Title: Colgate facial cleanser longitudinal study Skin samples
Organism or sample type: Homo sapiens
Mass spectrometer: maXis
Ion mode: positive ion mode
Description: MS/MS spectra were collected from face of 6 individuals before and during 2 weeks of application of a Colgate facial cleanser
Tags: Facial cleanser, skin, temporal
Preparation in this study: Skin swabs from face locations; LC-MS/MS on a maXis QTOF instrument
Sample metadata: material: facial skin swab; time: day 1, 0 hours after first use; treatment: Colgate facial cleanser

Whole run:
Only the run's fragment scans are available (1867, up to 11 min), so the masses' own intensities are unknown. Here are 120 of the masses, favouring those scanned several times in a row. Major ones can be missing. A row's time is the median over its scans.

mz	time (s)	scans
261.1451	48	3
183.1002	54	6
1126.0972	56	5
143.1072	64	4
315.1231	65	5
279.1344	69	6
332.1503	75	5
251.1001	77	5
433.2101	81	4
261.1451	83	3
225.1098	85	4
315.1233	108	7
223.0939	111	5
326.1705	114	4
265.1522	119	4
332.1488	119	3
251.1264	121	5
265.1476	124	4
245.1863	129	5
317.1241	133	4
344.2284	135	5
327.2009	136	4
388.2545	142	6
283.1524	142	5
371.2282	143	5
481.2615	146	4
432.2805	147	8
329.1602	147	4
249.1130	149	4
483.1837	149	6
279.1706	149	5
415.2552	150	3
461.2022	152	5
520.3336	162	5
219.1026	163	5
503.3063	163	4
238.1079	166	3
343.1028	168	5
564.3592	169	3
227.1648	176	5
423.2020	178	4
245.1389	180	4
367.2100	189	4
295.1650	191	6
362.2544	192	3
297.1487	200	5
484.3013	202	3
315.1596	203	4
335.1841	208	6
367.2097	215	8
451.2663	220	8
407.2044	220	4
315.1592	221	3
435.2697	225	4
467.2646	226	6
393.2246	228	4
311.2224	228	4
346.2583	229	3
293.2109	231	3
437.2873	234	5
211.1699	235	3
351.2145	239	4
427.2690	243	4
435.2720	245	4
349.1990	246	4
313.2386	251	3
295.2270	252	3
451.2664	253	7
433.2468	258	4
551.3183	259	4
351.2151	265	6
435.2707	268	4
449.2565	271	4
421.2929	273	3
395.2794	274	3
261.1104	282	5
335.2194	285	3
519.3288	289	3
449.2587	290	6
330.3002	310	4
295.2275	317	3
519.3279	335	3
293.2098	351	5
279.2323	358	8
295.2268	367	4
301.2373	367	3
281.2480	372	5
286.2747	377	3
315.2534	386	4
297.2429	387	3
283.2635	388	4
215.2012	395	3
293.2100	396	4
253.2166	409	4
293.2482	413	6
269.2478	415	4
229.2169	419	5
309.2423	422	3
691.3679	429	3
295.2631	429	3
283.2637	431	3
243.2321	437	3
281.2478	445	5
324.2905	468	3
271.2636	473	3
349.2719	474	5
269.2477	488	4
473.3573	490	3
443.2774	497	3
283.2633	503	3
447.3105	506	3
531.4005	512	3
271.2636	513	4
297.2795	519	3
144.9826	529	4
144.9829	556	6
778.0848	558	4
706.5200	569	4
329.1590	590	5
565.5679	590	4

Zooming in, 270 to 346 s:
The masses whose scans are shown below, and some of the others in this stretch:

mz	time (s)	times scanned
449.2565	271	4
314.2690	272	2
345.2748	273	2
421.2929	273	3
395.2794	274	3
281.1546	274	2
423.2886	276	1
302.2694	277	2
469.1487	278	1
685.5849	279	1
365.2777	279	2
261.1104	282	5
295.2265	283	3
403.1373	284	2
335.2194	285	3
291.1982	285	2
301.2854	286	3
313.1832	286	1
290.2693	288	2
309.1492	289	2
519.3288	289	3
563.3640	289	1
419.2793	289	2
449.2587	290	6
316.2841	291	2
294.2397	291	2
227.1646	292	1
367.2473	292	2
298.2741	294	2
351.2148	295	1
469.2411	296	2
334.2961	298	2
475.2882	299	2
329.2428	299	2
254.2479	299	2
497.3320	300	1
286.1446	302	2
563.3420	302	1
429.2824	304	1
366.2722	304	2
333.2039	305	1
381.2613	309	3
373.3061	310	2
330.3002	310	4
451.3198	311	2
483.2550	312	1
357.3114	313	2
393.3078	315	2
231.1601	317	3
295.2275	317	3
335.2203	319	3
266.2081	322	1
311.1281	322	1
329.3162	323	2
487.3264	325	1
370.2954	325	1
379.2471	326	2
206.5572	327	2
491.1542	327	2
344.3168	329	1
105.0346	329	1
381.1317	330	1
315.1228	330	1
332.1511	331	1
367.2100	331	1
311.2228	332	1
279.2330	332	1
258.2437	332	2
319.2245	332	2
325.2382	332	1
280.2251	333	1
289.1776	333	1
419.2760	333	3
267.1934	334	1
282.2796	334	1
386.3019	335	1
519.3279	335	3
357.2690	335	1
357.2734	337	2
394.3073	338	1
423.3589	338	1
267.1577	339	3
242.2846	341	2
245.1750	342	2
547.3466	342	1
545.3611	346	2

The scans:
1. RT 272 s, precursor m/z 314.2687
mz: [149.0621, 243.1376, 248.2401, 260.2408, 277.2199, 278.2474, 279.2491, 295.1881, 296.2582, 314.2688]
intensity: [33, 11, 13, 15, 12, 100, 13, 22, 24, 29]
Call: Ion formula C18H36NO3+; adduct and structure open.
Annotated peaks:
248.2401: C17H30N+
278.2474: C18H32NO+
296.2582: C18H34NO2+
314.2688: C18H36NO3+ precursor

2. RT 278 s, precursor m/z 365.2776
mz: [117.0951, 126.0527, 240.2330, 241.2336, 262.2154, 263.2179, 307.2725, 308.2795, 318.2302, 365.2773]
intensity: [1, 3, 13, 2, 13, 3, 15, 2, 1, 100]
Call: Likely Lauramidopropyl betaine, CCCCCCCCCCCC(=O)NCCC[N+](C)(C)CC(=O)[O-] or a close isomer (C19H38N2O3, [M+Na]+). Likely class: Carboxylic acids and derivatives.
Annotated peaks:
126.0527: C4H9NNaO2+
240.2330: C15H30NO+
307.2725: C17H36N2NaO+
365.2773: C19H38N2NaO3+ precursor

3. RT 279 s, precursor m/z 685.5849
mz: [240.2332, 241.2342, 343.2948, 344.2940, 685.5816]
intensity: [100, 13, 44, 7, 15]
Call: Elutes with scan 2, and together they fit one molecule, C19H38N2O3, as [M+Na]+ there and [2M+H]+ here. The ion is then C38H77N4O6+.
Annotated peaks:
240.2332: C15H30NO+
343.2948: C19H39N2O3+
685.5816: C38H77N4O6+ precursor

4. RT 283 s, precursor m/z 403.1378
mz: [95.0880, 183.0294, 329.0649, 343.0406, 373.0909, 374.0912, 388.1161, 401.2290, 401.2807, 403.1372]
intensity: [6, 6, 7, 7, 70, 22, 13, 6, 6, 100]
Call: Likely formula C21H22O8 ([M+H]+, ion C21H23O8+). Likely class: Flavonoids.
Candidates for C21H22O8 [M+H]+, with the chance of each:
Nobiletin, COc1ccc(-c2cc(=O)c3c(OC)c(OC)c(OC)c(OC)c3o2)cc1OC, p=0.10
COc1ccc(OC)c(-c2cc(=O)c3c(OC)c(OC)c(OC)c(OC)c3o2)c1, p=0.06
other, p=0.84
Annotated peaks:
183.0294: C8H7O5+
329.0649: C17H13O7+
373.0909: C19H17O8+
403.1372: C21H23O8+ precursor

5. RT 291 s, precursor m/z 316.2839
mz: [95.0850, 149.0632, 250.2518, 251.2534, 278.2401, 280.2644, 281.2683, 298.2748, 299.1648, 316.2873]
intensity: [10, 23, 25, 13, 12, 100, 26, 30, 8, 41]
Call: Ion formula C18H38NO3+; adduct and structure open.
Candidates for C18H37NO3 [M+H]+, with the chance of each:
Prosopine, CC(O)CCCCCCCCCCC1CCC(O)C(CO)N1, p=0.14
other, p=0.86
Annotated peaks:
95.0850: C7H11+
250.2518: C17H32N+
280.2644: C18H34NO+
298.2748: C18H36NO2+
316.2873: C18H38NO3+ precursor

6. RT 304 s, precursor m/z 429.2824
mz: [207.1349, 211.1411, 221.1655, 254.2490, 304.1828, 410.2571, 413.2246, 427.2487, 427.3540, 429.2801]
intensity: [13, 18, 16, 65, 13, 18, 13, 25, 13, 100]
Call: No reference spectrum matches. No formula scored well.

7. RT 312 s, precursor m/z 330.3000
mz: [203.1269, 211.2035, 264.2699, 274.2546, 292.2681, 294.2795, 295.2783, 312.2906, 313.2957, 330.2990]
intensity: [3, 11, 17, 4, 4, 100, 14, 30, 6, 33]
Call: Likely formula C19H39NO3 ([M+H]+, ion C19H40NO3+).
Annotated peaks:
264.2699: C18H34N+
294.2795: C19H36NO+
312.2906: C19H38NO2+
330.2990: C19H40NO3+ precursor

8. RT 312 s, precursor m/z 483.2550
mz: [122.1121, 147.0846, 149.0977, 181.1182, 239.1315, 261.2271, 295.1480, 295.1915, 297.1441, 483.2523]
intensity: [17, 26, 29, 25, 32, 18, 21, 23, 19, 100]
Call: Ion C22H36FN6O3S+; neutral C22H35FN6O3S, RDBE 8; structure open.
Annotated peaks:
147.0846: C7H15OS+
181.1182: C7H18FN2S+
261.2271: C15H33OS+
297.1441: C15H22FN2OS+
483.2523: C22H36FN6O3S+ precursor

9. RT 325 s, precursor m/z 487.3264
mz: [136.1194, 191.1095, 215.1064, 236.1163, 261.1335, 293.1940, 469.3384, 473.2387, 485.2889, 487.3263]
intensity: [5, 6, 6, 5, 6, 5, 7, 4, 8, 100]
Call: Ion formula probably C24H48NaO8+. Another ion of the same compound would help confirm this.

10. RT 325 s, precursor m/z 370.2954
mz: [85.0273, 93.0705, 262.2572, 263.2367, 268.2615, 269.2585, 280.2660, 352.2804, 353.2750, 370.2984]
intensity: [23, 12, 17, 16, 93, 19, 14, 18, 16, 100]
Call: Ion formula probably C21H40NO4+.

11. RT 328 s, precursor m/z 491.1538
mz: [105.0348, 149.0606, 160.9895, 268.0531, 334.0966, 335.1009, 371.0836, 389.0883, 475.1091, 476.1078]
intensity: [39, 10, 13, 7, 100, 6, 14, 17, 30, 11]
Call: Ion formula probably C24H27O11+. A better scan would help confirm this. Some main peaks are unassigned, so the spectrum may be mixed.

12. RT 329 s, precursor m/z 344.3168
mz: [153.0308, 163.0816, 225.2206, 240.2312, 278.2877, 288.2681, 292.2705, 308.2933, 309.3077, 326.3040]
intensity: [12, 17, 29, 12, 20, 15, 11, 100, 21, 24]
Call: Ion formula probably C20H42NO3+.
Annotated peaks:
225.2206: C15H29O+
240.2312: C15H30NO+
308.2933: C20H38NO+
326.3040: C20H40NO2+

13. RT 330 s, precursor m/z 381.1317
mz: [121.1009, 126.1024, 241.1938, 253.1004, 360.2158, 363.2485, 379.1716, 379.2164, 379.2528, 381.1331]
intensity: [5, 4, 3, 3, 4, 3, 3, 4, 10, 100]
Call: Ion formula probably C20H22NaO6+. A better scan would help confirm this.

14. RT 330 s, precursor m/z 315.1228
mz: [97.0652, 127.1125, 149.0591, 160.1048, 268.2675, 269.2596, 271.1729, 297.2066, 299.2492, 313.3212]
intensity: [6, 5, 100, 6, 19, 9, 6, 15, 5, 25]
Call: Ion formula probably C18H19O5+.
Candidates for C18H18O5 [M+H]+, with the chance of each:
Diethylene glycol dibenzoate, O=C(OCCOCCOC(=O)c1ccccc1)c1ccccc1, p=0.14
other, p=0.86
Annotated peaks:
97.0652: C6H9O+
149.0591: C9H9O2+

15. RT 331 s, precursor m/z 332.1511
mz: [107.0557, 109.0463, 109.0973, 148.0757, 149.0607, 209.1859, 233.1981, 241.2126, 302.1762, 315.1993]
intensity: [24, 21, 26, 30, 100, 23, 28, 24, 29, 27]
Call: Ion formula probably C18H22NO5+. A better scan would help confirm this. Some main peaks are unassigned, so the spectrum may be mixed.

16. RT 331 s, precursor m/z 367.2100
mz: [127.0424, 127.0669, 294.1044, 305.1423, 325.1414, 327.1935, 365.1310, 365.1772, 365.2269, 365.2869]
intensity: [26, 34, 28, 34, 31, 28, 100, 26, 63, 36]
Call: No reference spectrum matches. No formula scored well.

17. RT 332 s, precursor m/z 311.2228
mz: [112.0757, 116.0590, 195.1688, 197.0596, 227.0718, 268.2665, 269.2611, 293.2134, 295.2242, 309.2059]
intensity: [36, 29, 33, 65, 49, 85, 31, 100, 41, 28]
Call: Ion formula C18H31O4+; adduct and structure open. A better scan would help confirm this. Some main peaks are unassigned, so the spectrum may be mixed.

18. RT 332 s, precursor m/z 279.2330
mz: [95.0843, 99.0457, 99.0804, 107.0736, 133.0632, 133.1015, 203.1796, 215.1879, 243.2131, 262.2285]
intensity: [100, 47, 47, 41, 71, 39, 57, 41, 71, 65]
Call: Ion formula C18H31O2+; adduct and structure open. A better scan would help confirm this.

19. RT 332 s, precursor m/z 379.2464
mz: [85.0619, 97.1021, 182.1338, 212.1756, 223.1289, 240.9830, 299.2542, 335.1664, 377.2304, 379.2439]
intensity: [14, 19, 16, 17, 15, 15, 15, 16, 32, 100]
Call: Ion formula probably C20H36NaO5+. Another ion of the same compound would help confirm this.

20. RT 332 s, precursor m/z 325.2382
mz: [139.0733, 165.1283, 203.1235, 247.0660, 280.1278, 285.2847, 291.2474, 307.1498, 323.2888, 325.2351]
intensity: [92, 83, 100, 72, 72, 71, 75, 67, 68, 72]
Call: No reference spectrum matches. No formula scored well.

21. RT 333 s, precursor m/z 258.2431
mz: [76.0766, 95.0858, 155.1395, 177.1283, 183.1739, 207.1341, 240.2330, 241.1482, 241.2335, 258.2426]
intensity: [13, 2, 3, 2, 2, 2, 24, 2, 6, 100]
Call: Ion formula C15H32NO2+; adduct and structure open. A better scan would help confirm this.
Candidates for C15H31NO2 [M+H]+, with the chance of each:
tradecamide, CN(C)C(=O)CCCCCCCCCCCCO, p=0.16
N-(3-hydroxypropyl)dodecanamide, CCCCCCCCCCCC(=O)NCCCO, p=0.05
Lauric isopropanolamide, CCCCCCCCCCCC(=O)NCC(C)O, p=0.05
other, p=0.74
Annotated peaks:
76.0766: C3H10NO+
95.0858: C7H11+
183.1739: C12H23O+
240.2330: C15H30NO+
258.2426: C15H32NO2+ precursor

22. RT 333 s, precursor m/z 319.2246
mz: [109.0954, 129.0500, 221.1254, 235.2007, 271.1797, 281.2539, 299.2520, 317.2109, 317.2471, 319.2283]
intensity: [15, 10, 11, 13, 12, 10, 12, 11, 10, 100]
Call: Ion formula probably C20H31O3+. A better scan would help confirm this.

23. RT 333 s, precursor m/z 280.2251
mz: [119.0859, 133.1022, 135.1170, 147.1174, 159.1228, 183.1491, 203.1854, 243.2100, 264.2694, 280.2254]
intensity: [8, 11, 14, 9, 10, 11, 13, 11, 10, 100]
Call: Ion formula probably C17H30NO2+. A better scan would help confirm this.

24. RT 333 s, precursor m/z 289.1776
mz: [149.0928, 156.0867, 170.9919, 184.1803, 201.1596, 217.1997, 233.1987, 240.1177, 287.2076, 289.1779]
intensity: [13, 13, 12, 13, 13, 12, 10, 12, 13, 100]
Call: Ion formula C16H26NaO3+; adduct and structure open. Another ion of the same compound would help confirm this.

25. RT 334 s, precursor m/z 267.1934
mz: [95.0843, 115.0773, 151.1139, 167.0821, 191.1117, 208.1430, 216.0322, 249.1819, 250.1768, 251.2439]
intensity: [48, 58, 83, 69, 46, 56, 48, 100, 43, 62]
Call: Ion formula C16H27O3+; adduct and structure open. A better scan would help confirm this.

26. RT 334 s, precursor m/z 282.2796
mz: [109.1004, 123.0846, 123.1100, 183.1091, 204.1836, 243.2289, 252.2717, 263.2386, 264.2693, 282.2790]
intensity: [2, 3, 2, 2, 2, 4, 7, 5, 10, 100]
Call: Likely formula C18H35NO ([M+H]+, ion C18H36NO+).

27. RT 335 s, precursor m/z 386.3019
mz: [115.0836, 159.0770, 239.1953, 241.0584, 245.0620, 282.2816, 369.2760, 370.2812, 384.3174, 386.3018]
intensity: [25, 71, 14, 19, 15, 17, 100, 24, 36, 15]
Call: Likely formula C20H39N3O4 ([M+H]+, ion C20H40N3O4+).

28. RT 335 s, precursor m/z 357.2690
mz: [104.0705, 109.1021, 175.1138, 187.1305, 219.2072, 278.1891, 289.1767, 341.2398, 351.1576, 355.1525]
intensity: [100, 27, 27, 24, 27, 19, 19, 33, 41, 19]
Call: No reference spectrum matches. No formula scored well. Low-mass fragments fit 109.1021 C8H13+, 104.0705 C4H10NO2+.

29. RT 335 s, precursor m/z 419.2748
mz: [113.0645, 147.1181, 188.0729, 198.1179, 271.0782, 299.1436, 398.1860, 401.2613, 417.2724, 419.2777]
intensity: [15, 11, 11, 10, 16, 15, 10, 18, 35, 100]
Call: Ion formula probably C25H39O5+. A better scan would help confirm this.

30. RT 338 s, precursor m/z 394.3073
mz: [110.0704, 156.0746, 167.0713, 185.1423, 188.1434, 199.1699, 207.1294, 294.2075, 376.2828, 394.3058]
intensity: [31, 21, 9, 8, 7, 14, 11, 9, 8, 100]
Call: Ion formula C22H40N3O3+; adduct and structure open. A better scan would help confirm this.

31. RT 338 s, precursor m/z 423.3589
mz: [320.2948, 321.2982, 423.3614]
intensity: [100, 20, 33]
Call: Ion formula probably C25H47N2O3+. A better scan would help confirm this.
Candidates, with the chance of each:
CCCCCCC(O)CC=CCCCCCCCC(=O)NCCC[N+](C)(C)CC(=O)[O-] as [M+H-H2O]+, p=0.27
CCCCCC=CCC=CCCCCCCCC(=O)NCCC[N+](C)(C)CC(=O)[O-] as [M+H]+, p=0.06
other, p=0.67
Annotated peaks:
320.2948: C21H38NO+
423.3614: C25H47N2O3+ precursor

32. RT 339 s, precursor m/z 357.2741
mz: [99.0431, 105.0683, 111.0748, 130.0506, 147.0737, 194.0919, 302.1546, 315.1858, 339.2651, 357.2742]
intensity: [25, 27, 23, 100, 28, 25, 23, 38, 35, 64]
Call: Ion formula probably C19H37N2O4+.

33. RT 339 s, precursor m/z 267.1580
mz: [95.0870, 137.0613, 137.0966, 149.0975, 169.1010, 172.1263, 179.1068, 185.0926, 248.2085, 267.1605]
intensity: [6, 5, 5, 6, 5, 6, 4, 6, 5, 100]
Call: Ion formula C15H23O4+; adduct and structure open.
Candidates for C15H22O4 [M+H]+, with the chance of each:
isonordoperoxide, CC1CC(=O)C2=C1C(O)C1(C(C)C)CCC2(C)OO1, p=0.14
other, p=0.86
Annotated peaks:
95.0870: C7H11+
137.0613: C8H9O2+
137.0966: C9H13O+
149.0975: C10H13O+
169.1010: C13H13+
179.1068: C11H15O2+
267.1605: C15H23O4+ precursor

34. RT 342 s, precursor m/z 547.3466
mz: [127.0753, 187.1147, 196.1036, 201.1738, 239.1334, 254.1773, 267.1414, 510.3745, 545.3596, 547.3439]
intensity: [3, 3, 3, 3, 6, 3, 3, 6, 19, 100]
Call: Ion formula C26H52NaO10+; adduct and structure open. Another ion of the same compound would help confirm this.

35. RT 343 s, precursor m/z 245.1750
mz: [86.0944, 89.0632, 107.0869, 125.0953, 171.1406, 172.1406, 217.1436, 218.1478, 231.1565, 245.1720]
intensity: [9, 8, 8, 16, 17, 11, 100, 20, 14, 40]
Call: Likely formula C13H24O4 ([M+H]+, ion C13H25O4+). Likely class: Fatty Acyls. A better scan would help confirm this.
Candidates for C13H24O4 [M+H]+, with the chance of each:
Diethyl azelate, CCOC(=O)CCCCCCCC(=O)OCC, p=0.11
diethyl 2-hexylpropanedioate, CCCCCCC(C(=O)OCC)C(=O)OCC, p=0.05
other, p=0.84
Annotated peaks:
107.0869: C8H11+
125.0953: C8H13O+
217.1436: C11H21O4+

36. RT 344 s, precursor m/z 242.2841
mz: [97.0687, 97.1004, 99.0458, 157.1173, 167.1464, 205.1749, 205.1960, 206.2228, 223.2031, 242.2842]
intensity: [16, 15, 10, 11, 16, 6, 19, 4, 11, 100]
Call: Ion formula probably C16H36N+.

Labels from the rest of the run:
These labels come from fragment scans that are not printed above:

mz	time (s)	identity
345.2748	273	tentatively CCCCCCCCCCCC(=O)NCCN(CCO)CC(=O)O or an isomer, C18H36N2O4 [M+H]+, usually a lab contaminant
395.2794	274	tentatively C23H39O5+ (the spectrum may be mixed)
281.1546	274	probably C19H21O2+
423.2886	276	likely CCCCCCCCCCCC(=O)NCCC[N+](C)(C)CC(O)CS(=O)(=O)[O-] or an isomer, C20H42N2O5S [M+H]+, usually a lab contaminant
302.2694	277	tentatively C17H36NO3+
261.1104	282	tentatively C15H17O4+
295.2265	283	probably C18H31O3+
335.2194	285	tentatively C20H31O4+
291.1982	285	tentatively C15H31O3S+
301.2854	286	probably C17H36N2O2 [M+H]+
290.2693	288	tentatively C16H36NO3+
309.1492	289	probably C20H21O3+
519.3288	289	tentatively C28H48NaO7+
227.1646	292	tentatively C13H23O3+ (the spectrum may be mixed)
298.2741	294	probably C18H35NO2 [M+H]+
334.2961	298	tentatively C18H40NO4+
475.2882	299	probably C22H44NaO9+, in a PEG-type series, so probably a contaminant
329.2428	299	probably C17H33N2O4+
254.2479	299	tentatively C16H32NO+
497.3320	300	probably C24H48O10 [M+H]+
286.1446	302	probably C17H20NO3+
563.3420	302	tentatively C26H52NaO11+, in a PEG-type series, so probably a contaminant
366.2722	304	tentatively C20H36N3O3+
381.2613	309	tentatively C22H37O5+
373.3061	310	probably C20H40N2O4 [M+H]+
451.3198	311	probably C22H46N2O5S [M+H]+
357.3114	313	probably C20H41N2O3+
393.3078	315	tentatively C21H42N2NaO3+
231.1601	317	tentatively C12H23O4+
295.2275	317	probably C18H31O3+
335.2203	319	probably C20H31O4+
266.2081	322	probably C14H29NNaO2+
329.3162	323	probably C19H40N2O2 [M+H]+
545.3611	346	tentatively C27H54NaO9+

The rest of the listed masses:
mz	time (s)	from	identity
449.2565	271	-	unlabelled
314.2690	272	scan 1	C18H36NO3+
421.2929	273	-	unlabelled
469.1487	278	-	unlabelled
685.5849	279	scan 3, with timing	probably [2M+H]+ of the molecule that gives 365.2777 (likely Lauramidopropyl betaine or an isomer), usually a lab contaminant
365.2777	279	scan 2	likely Lauramidopropyl betaine or an isomer, C19H38N2O3 [M+Na]+, usually a lab contaminant
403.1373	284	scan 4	probably C21H22O8 [M+H]+
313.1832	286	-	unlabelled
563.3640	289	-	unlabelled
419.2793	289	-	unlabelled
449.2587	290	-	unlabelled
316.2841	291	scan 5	C18H38NO3+
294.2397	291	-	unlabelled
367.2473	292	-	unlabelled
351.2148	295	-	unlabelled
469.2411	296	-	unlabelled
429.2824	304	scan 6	unlabelled
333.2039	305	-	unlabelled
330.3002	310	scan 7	probably C19H39NO3 [M+H]+
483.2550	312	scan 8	C22H36FN6O3S+
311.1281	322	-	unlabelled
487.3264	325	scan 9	tentatively C24H48NaO8+
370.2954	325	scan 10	tentatively C21H40NO4+
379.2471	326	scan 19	tentatively C20H36NaO5+
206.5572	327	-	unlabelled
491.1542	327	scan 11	tentatively C24H27O11+ (the spectrum may be mixed)
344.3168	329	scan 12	tentatively C20H42NO3+
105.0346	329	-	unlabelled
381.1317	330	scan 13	tentatively C20H22NaO6+
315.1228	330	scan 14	tentatively C18H19O5+
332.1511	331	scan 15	tentatively C18H22NO5+ (the spectrum may be mixed)
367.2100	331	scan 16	unlabelled
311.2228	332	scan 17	probably C18H31O4+ (the spectrum may be mixed)
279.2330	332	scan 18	probably C18H31O2+
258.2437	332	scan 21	probably C15H32NO2+
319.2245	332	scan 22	tentatively C20H31O3+
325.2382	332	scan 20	unlabelled
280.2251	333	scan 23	tentatively C17H30NO2+
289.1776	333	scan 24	probably C16H26NaO3+
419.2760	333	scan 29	tentatively C25H39O5+
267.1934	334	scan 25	probably C16H27O3+
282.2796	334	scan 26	probably C18H35NO [M+H]+
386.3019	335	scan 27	probably C20H39N3O4 [M+H]+
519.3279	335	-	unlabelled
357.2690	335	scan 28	unlabelled
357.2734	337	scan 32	tentatively C19H37N2O4+
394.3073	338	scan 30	probably C22H40N3O3+
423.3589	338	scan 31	tentatively C25H47N2O3+
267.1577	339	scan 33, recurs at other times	C15H23O4+ (perhaps background, or a peak's tail)
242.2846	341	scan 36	tentatively C16H36N+
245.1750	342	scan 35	probably C13H24O4 [M+H]+
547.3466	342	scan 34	probably C26H52NaO10+

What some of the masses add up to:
- At 279 s, 2 masses probably come from one molecule, likely Lauramidopropyl betaine or an isomer (C19H38N2O3), usually a lab contaminant: 365.2777 [M+Na]+ and 685.5849 [2M+H]+.